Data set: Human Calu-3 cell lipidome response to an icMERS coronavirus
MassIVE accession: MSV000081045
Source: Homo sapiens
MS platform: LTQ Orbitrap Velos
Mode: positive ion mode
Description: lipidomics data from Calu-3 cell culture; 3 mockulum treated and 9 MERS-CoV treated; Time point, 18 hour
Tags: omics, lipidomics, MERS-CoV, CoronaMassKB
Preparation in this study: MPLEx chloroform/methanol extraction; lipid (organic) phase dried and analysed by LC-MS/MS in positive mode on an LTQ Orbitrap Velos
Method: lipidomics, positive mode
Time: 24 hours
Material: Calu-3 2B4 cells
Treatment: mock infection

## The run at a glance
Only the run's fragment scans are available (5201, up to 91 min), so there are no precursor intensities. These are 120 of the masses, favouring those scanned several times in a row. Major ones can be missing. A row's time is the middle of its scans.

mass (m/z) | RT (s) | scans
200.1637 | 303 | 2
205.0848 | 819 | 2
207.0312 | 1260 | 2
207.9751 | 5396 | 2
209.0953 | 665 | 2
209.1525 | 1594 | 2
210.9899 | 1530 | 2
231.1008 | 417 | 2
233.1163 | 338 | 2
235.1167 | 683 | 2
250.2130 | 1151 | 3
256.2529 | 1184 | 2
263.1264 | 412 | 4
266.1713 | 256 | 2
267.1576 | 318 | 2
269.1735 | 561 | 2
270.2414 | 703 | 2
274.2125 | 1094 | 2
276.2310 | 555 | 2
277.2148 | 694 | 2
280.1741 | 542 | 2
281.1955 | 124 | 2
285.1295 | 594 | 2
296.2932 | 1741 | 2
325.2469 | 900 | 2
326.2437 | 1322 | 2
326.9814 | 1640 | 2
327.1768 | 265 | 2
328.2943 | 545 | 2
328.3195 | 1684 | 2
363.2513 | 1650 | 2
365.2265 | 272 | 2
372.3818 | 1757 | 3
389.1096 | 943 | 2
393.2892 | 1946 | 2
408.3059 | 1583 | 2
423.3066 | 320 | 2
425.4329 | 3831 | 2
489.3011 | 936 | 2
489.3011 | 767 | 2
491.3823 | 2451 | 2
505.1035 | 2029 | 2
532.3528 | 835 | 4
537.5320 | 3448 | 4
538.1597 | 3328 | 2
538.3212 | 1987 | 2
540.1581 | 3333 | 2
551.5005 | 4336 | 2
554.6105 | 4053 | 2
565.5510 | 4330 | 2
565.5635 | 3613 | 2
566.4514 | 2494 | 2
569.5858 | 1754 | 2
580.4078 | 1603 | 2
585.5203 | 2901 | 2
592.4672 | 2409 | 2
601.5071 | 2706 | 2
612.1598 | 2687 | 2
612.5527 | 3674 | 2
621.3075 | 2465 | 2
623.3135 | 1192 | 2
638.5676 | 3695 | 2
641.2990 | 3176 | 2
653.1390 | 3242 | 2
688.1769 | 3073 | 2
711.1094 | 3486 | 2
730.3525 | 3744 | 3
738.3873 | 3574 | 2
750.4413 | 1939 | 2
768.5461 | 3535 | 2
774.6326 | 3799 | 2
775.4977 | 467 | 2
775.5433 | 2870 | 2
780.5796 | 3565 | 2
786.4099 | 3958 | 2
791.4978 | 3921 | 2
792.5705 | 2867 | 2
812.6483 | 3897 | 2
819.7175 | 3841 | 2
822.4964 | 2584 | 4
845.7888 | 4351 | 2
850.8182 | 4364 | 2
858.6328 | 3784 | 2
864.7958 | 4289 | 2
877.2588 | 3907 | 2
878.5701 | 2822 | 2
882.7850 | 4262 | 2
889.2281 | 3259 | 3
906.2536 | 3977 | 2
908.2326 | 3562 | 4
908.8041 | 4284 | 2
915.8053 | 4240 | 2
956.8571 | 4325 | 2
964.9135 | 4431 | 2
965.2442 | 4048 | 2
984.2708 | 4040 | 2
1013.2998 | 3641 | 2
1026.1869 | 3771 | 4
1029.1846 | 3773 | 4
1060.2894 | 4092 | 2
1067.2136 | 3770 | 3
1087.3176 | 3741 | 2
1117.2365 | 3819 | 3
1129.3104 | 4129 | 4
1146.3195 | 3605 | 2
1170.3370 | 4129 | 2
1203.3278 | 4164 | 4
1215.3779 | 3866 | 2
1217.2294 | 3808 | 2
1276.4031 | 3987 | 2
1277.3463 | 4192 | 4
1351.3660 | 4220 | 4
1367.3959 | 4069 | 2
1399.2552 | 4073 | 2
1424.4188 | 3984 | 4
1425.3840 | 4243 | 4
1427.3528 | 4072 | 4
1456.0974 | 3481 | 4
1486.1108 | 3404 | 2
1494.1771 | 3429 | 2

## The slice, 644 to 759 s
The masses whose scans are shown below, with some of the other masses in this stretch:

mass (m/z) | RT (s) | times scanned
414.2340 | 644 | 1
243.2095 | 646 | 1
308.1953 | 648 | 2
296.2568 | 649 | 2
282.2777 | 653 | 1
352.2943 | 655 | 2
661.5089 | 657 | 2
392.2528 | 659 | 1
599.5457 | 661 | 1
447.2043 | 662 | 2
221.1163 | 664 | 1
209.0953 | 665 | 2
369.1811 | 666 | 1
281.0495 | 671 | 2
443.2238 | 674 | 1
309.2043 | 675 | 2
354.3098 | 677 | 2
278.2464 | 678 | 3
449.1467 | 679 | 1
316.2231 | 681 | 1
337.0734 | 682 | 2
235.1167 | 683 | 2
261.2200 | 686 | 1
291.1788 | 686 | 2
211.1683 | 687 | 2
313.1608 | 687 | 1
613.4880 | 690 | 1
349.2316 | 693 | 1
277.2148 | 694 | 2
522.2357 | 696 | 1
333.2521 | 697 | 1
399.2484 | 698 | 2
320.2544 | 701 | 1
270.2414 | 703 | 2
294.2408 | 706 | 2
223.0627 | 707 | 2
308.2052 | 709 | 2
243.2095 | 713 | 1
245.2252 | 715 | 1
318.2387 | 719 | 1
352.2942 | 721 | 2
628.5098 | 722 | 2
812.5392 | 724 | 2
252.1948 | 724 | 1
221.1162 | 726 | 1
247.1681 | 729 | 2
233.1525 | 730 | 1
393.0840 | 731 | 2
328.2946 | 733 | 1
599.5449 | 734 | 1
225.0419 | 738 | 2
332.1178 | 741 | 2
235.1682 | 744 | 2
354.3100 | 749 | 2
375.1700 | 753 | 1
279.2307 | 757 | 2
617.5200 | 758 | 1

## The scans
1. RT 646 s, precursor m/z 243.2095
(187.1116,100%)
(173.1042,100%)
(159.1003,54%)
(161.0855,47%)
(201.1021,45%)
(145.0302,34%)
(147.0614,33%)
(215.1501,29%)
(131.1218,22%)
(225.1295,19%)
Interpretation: Composition C18H27+; not identified further. This scan alone may not settle the call. Much of the strong signal is not assigned to this ion.

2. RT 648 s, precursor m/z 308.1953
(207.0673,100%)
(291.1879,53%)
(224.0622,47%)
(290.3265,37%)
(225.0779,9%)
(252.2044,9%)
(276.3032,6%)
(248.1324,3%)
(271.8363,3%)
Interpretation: Best ion formula, uncertain: C16H26N3O3+. This scan alone may not settle the call. Much of the strong signal is not assigned to this ion.

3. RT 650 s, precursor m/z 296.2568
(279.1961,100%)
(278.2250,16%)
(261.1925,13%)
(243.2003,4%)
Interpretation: Best ion formula, uncertain: C18H34NO2+. Much of the strong signal is not assigned to this ion.

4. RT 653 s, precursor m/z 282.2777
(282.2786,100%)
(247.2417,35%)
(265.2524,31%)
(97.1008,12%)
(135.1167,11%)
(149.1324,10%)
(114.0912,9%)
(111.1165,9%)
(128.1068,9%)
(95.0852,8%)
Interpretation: A weak lead: FA 18:1 amide, C18H35NO, [M+H]+. Estimated probability 0.61.
Peaks:
  282.2786 C18H36NO+ (precursor)
  265.2524 C18H33O+ loss of NH3
  247.2417 C18H31+ loss of H2O + NH3
  149.1324 C11H17+
  135.1167 C10H15+
  128.1068 C7H14NO+
  114.0912 C6H12NO+
  111.1165 C8H15+
  97.1008 C7H13+
  95.0852 C7H11+

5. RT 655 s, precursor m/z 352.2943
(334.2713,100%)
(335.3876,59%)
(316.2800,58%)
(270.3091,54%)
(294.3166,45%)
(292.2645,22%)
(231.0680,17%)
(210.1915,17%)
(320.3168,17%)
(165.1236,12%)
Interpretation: Best ion formula, uncertain: C20H38N3O2+. This scan alone may not settle the call. Much of the strong signal is not assigned to this ion.

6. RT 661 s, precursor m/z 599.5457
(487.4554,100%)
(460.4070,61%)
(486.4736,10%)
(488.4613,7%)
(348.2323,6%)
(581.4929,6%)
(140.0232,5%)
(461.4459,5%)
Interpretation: Composition C35H67N8+; not identified further. This scan alone may not settle the call. Much of the strong signal is not assigned to this ion.

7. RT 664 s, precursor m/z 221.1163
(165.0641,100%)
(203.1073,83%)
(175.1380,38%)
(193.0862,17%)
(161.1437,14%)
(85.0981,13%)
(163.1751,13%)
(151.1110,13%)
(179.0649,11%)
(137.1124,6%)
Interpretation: Best ion formula, uncertain: C13H17O3+. Much of the strong signal is not assigned to this ion.

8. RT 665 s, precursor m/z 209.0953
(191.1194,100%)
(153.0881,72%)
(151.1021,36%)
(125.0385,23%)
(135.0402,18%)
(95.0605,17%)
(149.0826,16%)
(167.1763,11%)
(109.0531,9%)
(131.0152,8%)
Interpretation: Composition C15H13O+; not identified further. This scan alone may not settle the call. Much of the strong signal is not assigned to this ion.

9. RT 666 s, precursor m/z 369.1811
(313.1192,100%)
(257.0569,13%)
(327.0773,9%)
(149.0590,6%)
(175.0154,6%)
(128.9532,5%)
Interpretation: Mass differences fit C4H8 to 313.1192. Ranked ion formulas (unconfirmed): C19H30O5P+ 0.46.

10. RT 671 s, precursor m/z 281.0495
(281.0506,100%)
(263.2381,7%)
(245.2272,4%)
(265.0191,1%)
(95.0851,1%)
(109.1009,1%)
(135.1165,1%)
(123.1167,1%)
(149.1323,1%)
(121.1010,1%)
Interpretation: No confident match or formula.

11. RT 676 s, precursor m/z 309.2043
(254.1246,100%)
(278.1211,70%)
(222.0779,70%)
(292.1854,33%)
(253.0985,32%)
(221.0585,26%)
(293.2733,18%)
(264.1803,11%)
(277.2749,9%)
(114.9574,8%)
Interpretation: Composition C18H29O4+; not identified further. This scan alone may not settle the call. Much of the strong signal is not assigned to this ion.

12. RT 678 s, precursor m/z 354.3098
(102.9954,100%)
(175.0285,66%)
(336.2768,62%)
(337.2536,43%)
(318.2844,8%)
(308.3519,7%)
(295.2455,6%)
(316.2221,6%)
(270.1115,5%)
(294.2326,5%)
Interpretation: Likely siloxane background ion. This scan alone may not settle the call. Estimated probability 0.93.

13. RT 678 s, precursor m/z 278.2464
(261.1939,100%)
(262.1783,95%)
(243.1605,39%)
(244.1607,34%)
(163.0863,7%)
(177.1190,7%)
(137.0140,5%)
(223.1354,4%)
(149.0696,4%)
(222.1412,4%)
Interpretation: Best ion formula, uncertain: C18H32NO+. This scan alone may not settle the call. Much of the strong signal is not assigned to this ion.

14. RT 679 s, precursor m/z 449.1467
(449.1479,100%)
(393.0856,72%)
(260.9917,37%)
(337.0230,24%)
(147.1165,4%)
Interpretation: Mass differences fit C4H8 to 393.0856. Ranked ion formulas (unconfirmed): C20H25N4O6S+ 0.59. The first would be C20H24N4O6S as [M+H]+. Assuming C20H25N4O6S+: fragments: 393.0856 C16H17N4O6S+, 337.0230 C12H9N4O6S+, 260.9917 C6H5N4O6S+, 147.1165 C11H15+.

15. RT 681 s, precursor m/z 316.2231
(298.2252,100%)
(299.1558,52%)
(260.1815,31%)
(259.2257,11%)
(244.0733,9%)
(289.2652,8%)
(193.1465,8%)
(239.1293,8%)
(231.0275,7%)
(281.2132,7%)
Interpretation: Best ion formula, uncertain: C18H31NNaO2+. This ion alone may not settle the call.

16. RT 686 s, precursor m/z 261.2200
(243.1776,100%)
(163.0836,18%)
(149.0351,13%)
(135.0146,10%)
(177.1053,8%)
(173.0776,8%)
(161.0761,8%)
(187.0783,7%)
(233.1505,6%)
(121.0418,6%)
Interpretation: Composition C18H29O+; not identified further. This ion alone may not settle the call. Much of the strong signal is not assigned to this ion.

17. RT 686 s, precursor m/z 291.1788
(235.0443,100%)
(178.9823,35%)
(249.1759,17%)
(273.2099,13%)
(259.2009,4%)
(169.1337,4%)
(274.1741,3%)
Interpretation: Best ion formula, uncertain: C14H27O6+. This ion alone may not settle the call. Much of the strong signal is not assigned to this ion.

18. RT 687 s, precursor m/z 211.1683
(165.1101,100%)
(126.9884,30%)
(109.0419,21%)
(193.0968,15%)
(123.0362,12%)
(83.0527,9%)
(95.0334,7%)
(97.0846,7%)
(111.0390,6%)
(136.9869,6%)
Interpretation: Composition C13H23O2+; not identified further. This scan alone may not settle the call. Much of the strong signal is not assigned to this ion.

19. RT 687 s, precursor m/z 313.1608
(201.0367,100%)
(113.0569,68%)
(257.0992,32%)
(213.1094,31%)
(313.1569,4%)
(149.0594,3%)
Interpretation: Likely formula C14H26O6 ([M+Na]+, ion C14H26NaO6+). Estimated probability 0.74.
Peaks:
  257.0992 C10H18NaO6+ loss of C4H8
  213.1094 C9H18NaO4+
  201.0367 C6H10NaO6+
  113.0569 C4H10NaO2+
Ranked candidates for C14H26O6 [M+Na]+:
  CC(C)(C)OC(=O)OCCCCOC(=O)OC(C)(C)C (in silico), p=14%
  not listed, p=86%

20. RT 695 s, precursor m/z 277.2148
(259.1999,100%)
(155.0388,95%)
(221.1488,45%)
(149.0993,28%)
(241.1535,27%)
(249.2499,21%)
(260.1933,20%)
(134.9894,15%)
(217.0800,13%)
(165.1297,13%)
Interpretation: Composition C18H29O2+; not identified further. This scan alone may not settle the call. Much of the strong signal is not assigned to this ion.

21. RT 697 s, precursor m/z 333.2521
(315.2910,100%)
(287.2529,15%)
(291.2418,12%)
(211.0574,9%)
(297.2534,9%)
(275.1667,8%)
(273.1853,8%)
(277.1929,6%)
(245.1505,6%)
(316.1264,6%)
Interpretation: Best ion formula, uncertain: C20H33N2O2+. This scan alone may not settle the call. Much of the strong signal is not assigned to this ion.

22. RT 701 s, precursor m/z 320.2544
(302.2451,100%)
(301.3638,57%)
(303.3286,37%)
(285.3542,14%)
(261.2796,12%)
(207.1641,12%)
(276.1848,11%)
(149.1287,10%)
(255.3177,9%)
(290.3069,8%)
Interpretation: Best ion formula, uncertain: C18H35NNaO2+. This ion alone may not settle the call.

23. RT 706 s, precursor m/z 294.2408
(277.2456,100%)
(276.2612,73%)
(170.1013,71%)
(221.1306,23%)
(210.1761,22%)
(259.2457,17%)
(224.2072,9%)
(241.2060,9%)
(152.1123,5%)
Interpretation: Best ion formula, uncertain: C18H32NO2+. This scan alone may not settle the call. Much of the strong signal is not assigned to this ion.

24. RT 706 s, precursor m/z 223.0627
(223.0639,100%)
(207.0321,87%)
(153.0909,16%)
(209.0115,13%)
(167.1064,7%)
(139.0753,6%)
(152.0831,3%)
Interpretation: Likely siloxane background ion. This scan alone may not settle the call. Estimated probability 0.93.

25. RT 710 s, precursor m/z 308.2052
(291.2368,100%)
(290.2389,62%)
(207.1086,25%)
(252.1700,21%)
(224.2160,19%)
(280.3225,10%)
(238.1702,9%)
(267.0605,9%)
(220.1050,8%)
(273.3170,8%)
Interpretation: Best ion formula, uncertain: C14H30NO6+. This ion alone may not settle the call. Much of the strong signal is not assigned to this ion.

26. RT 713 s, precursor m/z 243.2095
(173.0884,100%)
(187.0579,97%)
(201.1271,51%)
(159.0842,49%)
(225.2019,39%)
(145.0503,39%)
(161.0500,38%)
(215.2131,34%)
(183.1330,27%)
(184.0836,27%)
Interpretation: Composition C18H27+; not identified further. This scan alone may not settle the call. Much of the strong signal is not assigned to this ion.

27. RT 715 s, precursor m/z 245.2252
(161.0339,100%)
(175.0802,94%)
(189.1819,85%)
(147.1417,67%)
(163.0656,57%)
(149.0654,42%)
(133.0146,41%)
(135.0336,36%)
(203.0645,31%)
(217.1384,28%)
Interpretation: Composition C18H29+; not identified further. This scan alone may not settle the call. Much of the strong signal is not assigned to this ion.

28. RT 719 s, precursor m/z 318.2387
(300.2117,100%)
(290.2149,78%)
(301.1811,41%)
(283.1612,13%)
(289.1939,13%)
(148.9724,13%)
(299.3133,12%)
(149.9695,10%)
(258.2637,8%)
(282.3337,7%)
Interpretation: Composition C18H33NNaO2+; not identified further. This ion alone may not settle the call.

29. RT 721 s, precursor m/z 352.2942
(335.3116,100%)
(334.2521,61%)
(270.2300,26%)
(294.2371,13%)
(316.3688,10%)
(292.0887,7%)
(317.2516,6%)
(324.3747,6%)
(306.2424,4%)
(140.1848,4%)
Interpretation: Best ion formula, uncertain: C20H38N3O2+. This scan alone may not settle the call. Much of the strong signal is not assigned to this ion.

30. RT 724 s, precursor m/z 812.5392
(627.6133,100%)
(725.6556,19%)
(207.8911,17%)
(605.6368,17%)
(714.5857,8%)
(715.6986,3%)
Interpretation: Best ion formula, uncertain: C44H79NO10P+. This scan alone may not settle the call.

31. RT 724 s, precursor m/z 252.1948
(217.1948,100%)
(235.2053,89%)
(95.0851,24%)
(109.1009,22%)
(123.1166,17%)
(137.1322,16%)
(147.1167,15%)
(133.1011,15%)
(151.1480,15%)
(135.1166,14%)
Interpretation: Best ion formula, uncertain: C15H26NO2+. Estimated probability 0.53.
Peaks:
  151.1480 C11H19+
  147.1167 C11H15+
  137.1322 C10H17+
  135.1166 C10H15+
  133.1011 C10H13+
  123.1166 C9H15+
  109.1009 C8H13+
  95.0851 C7H11+

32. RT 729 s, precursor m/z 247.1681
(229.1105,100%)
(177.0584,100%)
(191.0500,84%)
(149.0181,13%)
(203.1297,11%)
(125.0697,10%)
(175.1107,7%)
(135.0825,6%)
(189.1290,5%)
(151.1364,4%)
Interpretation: Composition C16H23O2+; not identified further. This scan alone may not settle the call. Much of the strong signal is not assigned to this ion.

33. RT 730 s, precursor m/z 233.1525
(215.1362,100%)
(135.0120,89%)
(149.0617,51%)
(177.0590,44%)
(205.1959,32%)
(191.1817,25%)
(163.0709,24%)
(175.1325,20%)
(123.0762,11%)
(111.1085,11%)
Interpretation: Best ion formula, uncertain: C15H21O2+. This scan alone may not settle the call. Much of the strong signal is not assigned to this ion.

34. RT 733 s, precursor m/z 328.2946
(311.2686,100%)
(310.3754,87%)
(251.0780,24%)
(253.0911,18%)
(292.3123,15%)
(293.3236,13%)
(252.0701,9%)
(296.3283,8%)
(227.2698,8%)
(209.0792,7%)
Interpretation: Best ion formula, uncertain: C18H38N3O2+. Much of the strong signal is not assigned to this ion.

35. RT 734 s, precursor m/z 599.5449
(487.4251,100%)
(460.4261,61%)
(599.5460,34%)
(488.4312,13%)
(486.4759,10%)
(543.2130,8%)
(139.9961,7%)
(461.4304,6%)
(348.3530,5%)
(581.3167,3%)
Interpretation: Ranked ion formulas (unconfirmed): C39H71N2O2+ 0.11.

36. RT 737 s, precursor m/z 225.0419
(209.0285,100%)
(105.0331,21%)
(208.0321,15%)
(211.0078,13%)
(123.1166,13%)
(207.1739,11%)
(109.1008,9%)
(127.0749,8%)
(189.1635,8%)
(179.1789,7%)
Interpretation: Not annotated.

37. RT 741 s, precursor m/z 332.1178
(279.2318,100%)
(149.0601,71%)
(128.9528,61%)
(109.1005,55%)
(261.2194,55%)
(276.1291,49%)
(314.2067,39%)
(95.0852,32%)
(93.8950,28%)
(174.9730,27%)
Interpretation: Fragments with one fitting formula: 109.1005 C8H13+, 95.0852 C7H11+.

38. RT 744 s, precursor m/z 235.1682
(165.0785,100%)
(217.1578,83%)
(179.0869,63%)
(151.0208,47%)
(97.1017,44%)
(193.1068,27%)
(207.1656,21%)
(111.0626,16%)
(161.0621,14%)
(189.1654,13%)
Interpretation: Best ion formula, uncertain: C15H23O2+. Much of the strong signal is not assigned to this ion.

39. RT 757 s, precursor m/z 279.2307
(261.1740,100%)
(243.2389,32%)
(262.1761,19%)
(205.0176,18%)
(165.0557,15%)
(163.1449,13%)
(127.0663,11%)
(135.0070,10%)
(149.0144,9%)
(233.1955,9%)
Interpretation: Composition C18H31O2+; not identified further. This scan alone may not settle the call. Much of the strong signal is not assigned to this ion.

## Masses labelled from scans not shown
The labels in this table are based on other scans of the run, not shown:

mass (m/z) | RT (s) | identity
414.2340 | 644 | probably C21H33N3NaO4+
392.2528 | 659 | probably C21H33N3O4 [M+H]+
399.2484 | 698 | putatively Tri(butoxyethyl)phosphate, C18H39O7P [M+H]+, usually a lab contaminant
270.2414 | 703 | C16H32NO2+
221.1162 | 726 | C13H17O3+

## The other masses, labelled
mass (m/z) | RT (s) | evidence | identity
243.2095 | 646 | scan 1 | probably C18H27+ (the spectrum may be mixed)
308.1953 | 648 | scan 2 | tentatively C16H26N3O3+ (the spectrum may be mixed)
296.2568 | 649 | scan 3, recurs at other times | tentatively C18H34NO2+ (the spectrum may be mixed) (perhaps background, or a peak's tail)
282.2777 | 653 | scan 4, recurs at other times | tentatively FA 18:1 amide, C18H35NO [M+H]+, usually a lab contaminant (perhaps background, or a peak's tail)
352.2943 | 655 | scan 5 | tentatively C20H38N3O2+ (the spectrum may be mixed)
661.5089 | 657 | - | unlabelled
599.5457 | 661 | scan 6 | probably C35H67N8+ (the spectrum may be mixed)
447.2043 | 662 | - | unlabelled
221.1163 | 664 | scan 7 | tentatively C13H17O3+ (the spectrum may be mixed)
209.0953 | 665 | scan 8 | probably C15H13O+ (the spectrum may be mixed)
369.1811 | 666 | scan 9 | unlabelled
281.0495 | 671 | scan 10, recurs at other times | unlabelled (perhaps background, or a peak's tail)
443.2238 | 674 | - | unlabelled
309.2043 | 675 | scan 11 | probably C18H29O4+ (the spectrum may be mixed)
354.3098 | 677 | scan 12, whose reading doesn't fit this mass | unlabelled
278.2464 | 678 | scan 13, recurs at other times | tentatively C18H32NO+ (the spectrum may be mixed) (perhaps background, or a peak's tail)
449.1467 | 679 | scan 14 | unlabelled
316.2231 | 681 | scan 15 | tentatively C18H31NNaO2+
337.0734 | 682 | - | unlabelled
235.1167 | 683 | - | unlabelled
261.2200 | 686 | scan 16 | probably C18H29O+ (the spectrum may be mixed)
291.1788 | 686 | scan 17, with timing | probably [M+H]+ of the molecule that gives 313.1608 (C14H26O6)
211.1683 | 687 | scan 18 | probably C13H23O2+ (the spectrum may be mixed)
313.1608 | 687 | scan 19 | probably C14H26O6 [M+Na]+
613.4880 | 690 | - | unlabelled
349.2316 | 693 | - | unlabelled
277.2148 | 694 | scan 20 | probably C18H29O2+ (the spectrum may be mixed)
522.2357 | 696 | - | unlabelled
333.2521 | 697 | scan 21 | tentatively C20H33N2O2+ (the spectrum may be mixed)
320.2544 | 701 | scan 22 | tentatively C18H35NNaO2+
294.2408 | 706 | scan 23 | tentatively C18H32NO2+ (the spectrum may be mixed)
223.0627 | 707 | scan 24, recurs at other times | probably a siloxane background ion (perhaps background, or a peak's tail)
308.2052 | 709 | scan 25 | tentatively C14H30NO6+ (the spectrum may be mixed)
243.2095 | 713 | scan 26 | probably C18H27+ (the spectrum may be mixed)
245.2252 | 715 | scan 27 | probably C18H29+ (the spectrum may be mixed)
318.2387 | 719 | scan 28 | probably C18H33NNaO2+
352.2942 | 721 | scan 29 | tentatively C20H38N3O2+ (the spectrum may be mixed)
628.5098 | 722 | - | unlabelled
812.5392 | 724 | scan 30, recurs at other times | tentatively C44H79NO10P+ (perhaps background, or a peak's tail)
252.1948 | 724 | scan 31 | tentatively C15H26NO2+
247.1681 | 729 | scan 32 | probably C16H23O2+ (the spectrum may be mixed)
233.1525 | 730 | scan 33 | tentatively C15H21O2+ (the spectrum may be mixed)
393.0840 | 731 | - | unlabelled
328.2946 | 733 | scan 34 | tentatively C18H38N3O2+ (the spectrum may be mixed)
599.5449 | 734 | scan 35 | unlabelled
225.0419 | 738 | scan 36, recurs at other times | unlabelled (perhaps background, or a peak's tail)
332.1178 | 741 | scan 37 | unlabelled
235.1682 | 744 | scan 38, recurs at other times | tentatively C15H23O2+ (the spectrum may be mixed) (perhaps background, or a peak's tail)
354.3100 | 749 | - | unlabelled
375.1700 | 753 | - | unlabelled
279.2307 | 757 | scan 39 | probably C18H31O2+ (the spectrum may be mixed)
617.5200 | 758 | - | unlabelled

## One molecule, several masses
- At 687 s, 2 masses probably come from one molecule, C14H26O6: 313.1608 [M+Na]+ and 291.1788 [M+H]+.